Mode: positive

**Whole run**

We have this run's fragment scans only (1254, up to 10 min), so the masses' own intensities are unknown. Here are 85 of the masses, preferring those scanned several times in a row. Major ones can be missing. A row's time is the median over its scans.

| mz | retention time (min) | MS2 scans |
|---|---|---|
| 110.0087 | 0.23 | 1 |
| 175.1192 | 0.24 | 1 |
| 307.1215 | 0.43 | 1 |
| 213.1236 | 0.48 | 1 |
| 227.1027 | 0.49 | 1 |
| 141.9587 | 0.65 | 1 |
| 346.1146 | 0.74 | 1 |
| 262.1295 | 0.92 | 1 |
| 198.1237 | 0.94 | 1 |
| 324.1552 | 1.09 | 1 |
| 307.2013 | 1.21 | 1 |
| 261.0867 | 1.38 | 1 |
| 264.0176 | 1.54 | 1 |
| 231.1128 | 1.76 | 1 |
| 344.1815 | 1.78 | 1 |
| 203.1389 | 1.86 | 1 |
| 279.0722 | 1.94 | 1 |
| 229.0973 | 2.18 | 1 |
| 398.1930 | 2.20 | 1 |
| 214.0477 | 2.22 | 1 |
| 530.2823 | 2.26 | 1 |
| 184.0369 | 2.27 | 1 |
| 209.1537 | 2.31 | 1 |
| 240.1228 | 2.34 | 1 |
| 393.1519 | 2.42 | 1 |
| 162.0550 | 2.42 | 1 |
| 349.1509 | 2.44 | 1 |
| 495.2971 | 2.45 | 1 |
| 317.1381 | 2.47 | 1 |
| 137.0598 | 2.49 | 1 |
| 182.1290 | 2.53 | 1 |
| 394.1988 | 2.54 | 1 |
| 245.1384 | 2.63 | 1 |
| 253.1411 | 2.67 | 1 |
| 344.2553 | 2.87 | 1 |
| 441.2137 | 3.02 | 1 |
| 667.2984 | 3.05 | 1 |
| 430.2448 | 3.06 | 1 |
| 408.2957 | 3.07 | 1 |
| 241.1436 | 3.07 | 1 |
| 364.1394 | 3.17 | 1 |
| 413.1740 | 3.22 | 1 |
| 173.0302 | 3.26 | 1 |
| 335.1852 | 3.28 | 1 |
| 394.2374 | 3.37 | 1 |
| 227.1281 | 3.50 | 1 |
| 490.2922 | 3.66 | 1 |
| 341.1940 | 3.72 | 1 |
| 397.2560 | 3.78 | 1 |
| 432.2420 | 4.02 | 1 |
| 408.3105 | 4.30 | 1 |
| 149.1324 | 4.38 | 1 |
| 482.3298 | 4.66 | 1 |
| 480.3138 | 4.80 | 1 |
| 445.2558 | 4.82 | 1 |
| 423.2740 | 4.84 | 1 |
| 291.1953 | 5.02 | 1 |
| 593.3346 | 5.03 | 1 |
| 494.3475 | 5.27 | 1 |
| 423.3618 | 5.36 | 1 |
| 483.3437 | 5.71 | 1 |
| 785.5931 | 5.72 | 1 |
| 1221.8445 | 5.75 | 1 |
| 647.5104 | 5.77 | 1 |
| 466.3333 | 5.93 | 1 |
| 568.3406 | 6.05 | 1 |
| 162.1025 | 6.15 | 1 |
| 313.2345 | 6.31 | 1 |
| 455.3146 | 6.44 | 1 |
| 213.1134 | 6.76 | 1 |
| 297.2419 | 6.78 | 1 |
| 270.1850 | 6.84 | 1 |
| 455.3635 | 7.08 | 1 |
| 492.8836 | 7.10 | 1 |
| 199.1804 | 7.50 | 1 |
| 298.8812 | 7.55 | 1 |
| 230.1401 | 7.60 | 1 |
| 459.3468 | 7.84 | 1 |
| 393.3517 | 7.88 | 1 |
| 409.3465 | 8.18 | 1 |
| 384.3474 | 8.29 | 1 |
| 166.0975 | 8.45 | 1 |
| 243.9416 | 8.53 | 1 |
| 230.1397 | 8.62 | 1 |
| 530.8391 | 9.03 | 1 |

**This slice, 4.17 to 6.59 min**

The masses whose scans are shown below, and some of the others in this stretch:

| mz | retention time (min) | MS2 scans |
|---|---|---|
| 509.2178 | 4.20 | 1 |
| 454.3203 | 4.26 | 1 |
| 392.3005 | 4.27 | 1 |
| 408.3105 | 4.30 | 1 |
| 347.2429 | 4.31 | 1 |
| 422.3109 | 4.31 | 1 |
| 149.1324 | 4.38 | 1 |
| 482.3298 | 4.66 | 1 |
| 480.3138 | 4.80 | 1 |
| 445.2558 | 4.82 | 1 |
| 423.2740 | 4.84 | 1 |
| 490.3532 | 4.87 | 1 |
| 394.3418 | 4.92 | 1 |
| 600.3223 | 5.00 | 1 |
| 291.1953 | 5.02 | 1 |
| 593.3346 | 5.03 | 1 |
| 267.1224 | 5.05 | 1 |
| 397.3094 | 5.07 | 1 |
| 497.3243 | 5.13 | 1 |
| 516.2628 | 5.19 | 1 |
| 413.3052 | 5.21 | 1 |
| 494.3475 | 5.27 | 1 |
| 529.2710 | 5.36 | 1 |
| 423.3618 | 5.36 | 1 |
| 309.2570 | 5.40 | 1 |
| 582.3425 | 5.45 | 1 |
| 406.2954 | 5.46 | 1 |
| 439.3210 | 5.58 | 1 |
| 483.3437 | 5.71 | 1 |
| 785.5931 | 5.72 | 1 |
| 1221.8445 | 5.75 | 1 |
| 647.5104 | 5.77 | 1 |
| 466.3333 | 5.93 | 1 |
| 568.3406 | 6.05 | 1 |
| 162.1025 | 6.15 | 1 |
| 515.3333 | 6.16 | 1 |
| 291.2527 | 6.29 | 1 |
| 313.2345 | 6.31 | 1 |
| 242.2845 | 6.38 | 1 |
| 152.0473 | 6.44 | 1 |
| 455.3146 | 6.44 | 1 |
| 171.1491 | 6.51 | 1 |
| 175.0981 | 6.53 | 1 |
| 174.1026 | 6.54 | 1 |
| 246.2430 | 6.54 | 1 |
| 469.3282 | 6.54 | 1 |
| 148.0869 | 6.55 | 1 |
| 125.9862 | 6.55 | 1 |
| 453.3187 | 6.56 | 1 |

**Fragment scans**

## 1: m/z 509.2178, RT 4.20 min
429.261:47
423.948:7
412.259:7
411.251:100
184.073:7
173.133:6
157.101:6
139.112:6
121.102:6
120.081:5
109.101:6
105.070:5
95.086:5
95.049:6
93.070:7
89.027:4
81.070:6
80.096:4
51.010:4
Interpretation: Ion C24H38NaO8S+, likely [M+Na]+ of C24H38O8S; structure open. Confidence 0.92. Class: Steroids and steroid derivatives.
Structure candidates for C24H38O8S [M+Na]+, most likely first:
  CC(CCC(=O)O)C1CCC2C3C(OS(=O)(=O)O)CC4CC(=O)CCC4(C)C3CC(O)C12C, p=7%
  CC(CCC(=O)O)C1CCC2C3C(O)CC4CC(OS(=O)(=O)O)CCC4(C)C3CC(=O)C12C (in silico), p=4%
  none of these, p=89%

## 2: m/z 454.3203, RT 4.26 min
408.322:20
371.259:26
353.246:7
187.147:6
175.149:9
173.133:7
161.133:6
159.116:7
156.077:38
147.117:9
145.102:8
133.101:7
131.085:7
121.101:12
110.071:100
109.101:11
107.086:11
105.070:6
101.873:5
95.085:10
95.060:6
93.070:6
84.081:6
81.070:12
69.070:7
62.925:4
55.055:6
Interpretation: Low-mass fragments fit 156.077 C6H10N3O2+, 121.101 C9H13+, 110.071 C5H8N3+, 107.086 C8H11+, 81.070 C6H9+. Possible markers: 110.071 (histidine immonium). Formula: undetermined. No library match.

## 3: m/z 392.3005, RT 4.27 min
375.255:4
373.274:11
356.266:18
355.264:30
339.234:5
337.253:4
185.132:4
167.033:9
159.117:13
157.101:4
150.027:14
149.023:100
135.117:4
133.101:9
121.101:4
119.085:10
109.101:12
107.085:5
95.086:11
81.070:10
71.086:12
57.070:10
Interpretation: Low-mass fragments fit 159.117 C12H15+, 119.085 C9H11+, 109.101 C8H13+, 95.086 C7H11+, 71.086 C5H11+. Formula: undetermined. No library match.

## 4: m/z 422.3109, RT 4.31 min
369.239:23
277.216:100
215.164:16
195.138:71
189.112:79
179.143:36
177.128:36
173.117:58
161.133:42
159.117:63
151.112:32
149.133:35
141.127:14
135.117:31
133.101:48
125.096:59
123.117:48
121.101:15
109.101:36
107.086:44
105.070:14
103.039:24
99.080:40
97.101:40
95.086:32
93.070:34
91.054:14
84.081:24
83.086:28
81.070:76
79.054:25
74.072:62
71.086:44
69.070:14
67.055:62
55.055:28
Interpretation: The ion is C21H44NO7+. Confidence 0.97. Class: Fatty Acyls.

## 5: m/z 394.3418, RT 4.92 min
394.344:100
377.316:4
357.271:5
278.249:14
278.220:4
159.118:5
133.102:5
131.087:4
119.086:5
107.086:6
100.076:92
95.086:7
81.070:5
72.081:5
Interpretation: Ion C23H44N3O2+, likely [M+H]+ of C23H43N3O2; structure open. Confidence 0.93.
Structure candidates for C23H43N3O2 [M+H]+, most likely first:
  CCCCCC=CCC=CCCCC(=O)NCCCCNCCCNC(C)=O (in silico), p=15%
  none of these, p=85%

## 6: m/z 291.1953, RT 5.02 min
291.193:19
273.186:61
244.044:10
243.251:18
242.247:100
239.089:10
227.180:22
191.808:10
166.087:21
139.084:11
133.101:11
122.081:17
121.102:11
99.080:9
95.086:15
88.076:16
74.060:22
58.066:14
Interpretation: Precursor loses H2O to 273.186, CH2O2 + H2O to 227.180. Ion C18H27O3+, likely [M+H]+ of C18H26O3; structure open.

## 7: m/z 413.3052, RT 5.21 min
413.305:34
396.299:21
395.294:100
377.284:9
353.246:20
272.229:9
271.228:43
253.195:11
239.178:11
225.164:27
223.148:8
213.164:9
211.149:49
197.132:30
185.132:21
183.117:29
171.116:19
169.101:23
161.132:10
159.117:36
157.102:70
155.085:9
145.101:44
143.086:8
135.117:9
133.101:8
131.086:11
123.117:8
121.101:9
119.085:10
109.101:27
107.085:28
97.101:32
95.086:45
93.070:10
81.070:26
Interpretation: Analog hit: 3-hydroxy-5-cholestenoic acid | CC(CCCC(C)C1CCC2C3CC=C4CC(O)CCC4(C)C3CCC12C)C(=O)O | [M+H]+ | delta -4.0313 | -H4. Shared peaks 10, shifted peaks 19. Formula C27H40O3, [M+H]+. The scaffold is a hypothesis.

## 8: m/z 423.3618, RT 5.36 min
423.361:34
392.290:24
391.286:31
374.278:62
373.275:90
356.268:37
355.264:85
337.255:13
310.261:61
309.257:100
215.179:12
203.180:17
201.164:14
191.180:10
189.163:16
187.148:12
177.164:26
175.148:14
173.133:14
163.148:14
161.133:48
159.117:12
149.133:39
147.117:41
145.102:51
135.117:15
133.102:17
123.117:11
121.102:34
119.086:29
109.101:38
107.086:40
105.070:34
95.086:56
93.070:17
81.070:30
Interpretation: Tentative composition C30H47O+. Confidence 0.55.

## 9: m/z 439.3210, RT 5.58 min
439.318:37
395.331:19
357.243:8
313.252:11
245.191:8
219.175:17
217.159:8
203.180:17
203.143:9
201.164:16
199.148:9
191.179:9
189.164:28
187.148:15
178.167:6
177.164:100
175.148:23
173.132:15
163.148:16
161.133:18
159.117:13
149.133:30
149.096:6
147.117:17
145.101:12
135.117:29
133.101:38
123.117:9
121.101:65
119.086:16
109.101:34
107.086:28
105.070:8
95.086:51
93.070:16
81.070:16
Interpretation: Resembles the [M+H]+ spectrum of Betulonic acid (C=C(C)C1CCC2(C(=O)O)CCC3(C)C(CCC4C5(C)CCC(=O)C(C)(C)C5CCC43C)C12, m/z 455.3520); the precursor differs by -CH4. (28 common, 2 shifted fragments) That gives C29H42O3 ([M+H]+). The link is tentative.

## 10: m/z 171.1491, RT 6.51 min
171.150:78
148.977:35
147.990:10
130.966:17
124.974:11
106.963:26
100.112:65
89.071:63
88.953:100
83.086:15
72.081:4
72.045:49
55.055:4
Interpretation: Ion C9H19N2O+, likely [M+H]+ of C9H18N2O; structure open.

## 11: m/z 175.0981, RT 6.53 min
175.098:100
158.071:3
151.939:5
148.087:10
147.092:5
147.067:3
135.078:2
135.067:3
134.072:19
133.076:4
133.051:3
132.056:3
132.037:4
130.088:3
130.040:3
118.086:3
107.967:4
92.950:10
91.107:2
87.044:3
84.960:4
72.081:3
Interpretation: The ion is C9H11N4+. Confidence 0.93.

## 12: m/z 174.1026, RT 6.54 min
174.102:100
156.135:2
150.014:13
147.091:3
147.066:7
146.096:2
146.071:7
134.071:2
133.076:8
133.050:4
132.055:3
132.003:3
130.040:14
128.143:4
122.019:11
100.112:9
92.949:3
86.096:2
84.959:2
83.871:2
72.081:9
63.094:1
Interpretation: Precursor loses HCN to 147.091, C2H4 to 146.071, C3H6 to 132.055. Tentative composition C10H12N3+. A better scan would help confirm this.

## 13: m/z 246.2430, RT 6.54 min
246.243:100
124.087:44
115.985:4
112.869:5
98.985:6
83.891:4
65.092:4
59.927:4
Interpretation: Tentative composition C14H32NO2+.

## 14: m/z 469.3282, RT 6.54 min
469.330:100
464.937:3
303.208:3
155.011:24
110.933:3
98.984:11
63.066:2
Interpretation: Tentative composition C28H46NaO4+. Another ion of the same compound would help confirm this. Confidence 0.69.

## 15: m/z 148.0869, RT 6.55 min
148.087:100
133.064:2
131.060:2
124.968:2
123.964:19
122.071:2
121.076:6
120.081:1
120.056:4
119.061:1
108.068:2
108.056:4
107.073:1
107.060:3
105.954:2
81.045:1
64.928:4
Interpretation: Precursor loses NH3 to 131.060, HCN to 121.076, C2H4 to 120.056. Tentative composition C8H10N3+.

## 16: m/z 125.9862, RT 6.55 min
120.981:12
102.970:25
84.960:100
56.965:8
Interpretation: Reads as calcium adduct ion (CaC3H4NO2+). Confidence 0.65.

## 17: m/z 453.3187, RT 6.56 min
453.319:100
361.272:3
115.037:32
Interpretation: Ion C24H46NaO6+, likely [M+Na]+ of C24H46O6; structure open. Confidence 0.70.
Structure candidates for C24H46O6 [M+Na]+, most likely first:
  Sorbitan stearate, CCCCCCCCCCCCCCCCCC(=O)OCC(O)C1OCC(O)C1O, p=47%
  none of these, p=53%

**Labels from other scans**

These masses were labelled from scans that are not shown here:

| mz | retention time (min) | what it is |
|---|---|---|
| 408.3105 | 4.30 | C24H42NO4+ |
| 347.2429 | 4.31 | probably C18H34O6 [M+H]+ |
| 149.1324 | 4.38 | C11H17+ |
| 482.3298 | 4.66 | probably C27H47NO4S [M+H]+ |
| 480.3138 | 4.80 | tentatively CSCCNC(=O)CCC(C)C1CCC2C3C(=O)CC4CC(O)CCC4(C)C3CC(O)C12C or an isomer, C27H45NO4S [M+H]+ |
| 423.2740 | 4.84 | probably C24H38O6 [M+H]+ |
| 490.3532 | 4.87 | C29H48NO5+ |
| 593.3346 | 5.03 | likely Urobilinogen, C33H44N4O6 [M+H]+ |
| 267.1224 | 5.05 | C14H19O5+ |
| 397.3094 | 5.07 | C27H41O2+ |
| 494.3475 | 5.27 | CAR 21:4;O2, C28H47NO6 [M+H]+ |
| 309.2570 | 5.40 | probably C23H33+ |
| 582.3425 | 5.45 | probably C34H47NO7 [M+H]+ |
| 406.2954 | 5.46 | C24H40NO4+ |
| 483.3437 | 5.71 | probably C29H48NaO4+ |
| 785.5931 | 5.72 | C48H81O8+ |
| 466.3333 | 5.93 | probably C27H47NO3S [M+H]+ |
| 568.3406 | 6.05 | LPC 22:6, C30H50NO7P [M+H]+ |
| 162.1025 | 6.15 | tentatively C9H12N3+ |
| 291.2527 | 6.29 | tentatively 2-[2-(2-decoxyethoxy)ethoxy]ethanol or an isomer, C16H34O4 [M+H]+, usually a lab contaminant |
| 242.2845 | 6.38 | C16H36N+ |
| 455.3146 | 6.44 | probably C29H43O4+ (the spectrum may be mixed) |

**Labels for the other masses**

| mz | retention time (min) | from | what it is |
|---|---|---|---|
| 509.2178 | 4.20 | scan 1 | probably C24H38O8S [M+Na]+ |
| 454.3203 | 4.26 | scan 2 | not assigned |
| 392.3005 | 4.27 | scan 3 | not assigned |
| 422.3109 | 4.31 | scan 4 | C21H44NO7+ |
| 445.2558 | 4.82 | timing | probably [M+Na]+ of the molecule that gives 423.2740 (C24H38O6) |
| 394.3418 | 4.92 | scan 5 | probably C23H43N3O2 [M+H]+ |
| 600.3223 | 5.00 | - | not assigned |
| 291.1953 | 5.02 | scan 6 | probably C18H26O3 [M+H]+ |
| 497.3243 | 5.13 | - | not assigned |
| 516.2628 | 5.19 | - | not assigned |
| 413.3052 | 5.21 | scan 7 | probably C27H40O3 [M+H]+ |
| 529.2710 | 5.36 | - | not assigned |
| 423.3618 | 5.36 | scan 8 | tentatively C30H47O+ |
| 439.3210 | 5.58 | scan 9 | probably C29H42O3 [M+H]+ |
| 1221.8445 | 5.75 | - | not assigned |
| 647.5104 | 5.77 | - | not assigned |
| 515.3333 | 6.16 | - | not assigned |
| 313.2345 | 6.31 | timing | probably [M+Na]+ of the molecule that gives 291.2527 (tentatively 2-[2-(2-decoxyethoxy)ethoxy]ethanol or an isomer), usually a lab contaminant |
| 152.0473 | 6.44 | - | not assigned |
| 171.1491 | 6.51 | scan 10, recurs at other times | probably C9H18N2O [M+H]+ (perhaps background, or a peak's tail) |
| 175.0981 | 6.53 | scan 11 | C9H11N4+ |
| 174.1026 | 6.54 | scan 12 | tentatively C10H12N3+ |
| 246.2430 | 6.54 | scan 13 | tentatively C14H32NO2+ |
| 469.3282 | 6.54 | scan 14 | tentatively C28H46NaO4+ |
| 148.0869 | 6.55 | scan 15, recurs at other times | tentatively C8H10N3+ (perhaps background, or a peak's tail) |
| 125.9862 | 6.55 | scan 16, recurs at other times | probably a calcium adduct ion (perhaps background, or a peak's tail) |
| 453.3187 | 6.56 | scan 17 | probably C24H46O6 [M+Na]+ |

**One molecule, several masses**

- At 4.84 min, 2 masses probably come from one molecule, C24H38O6: 423.2740 [M+H]+ and 445.2558 [M+Na]+.
- At 6.29 min, 2 masses probably come from one molecule, tentatively 2-[2-(2-decoxyethoxy)ethoxy]ethanol or an isomer (C16H34O4), usually a lab contaminant: 291.2527 [M+H]+ and 313.2345 [M+Na]+.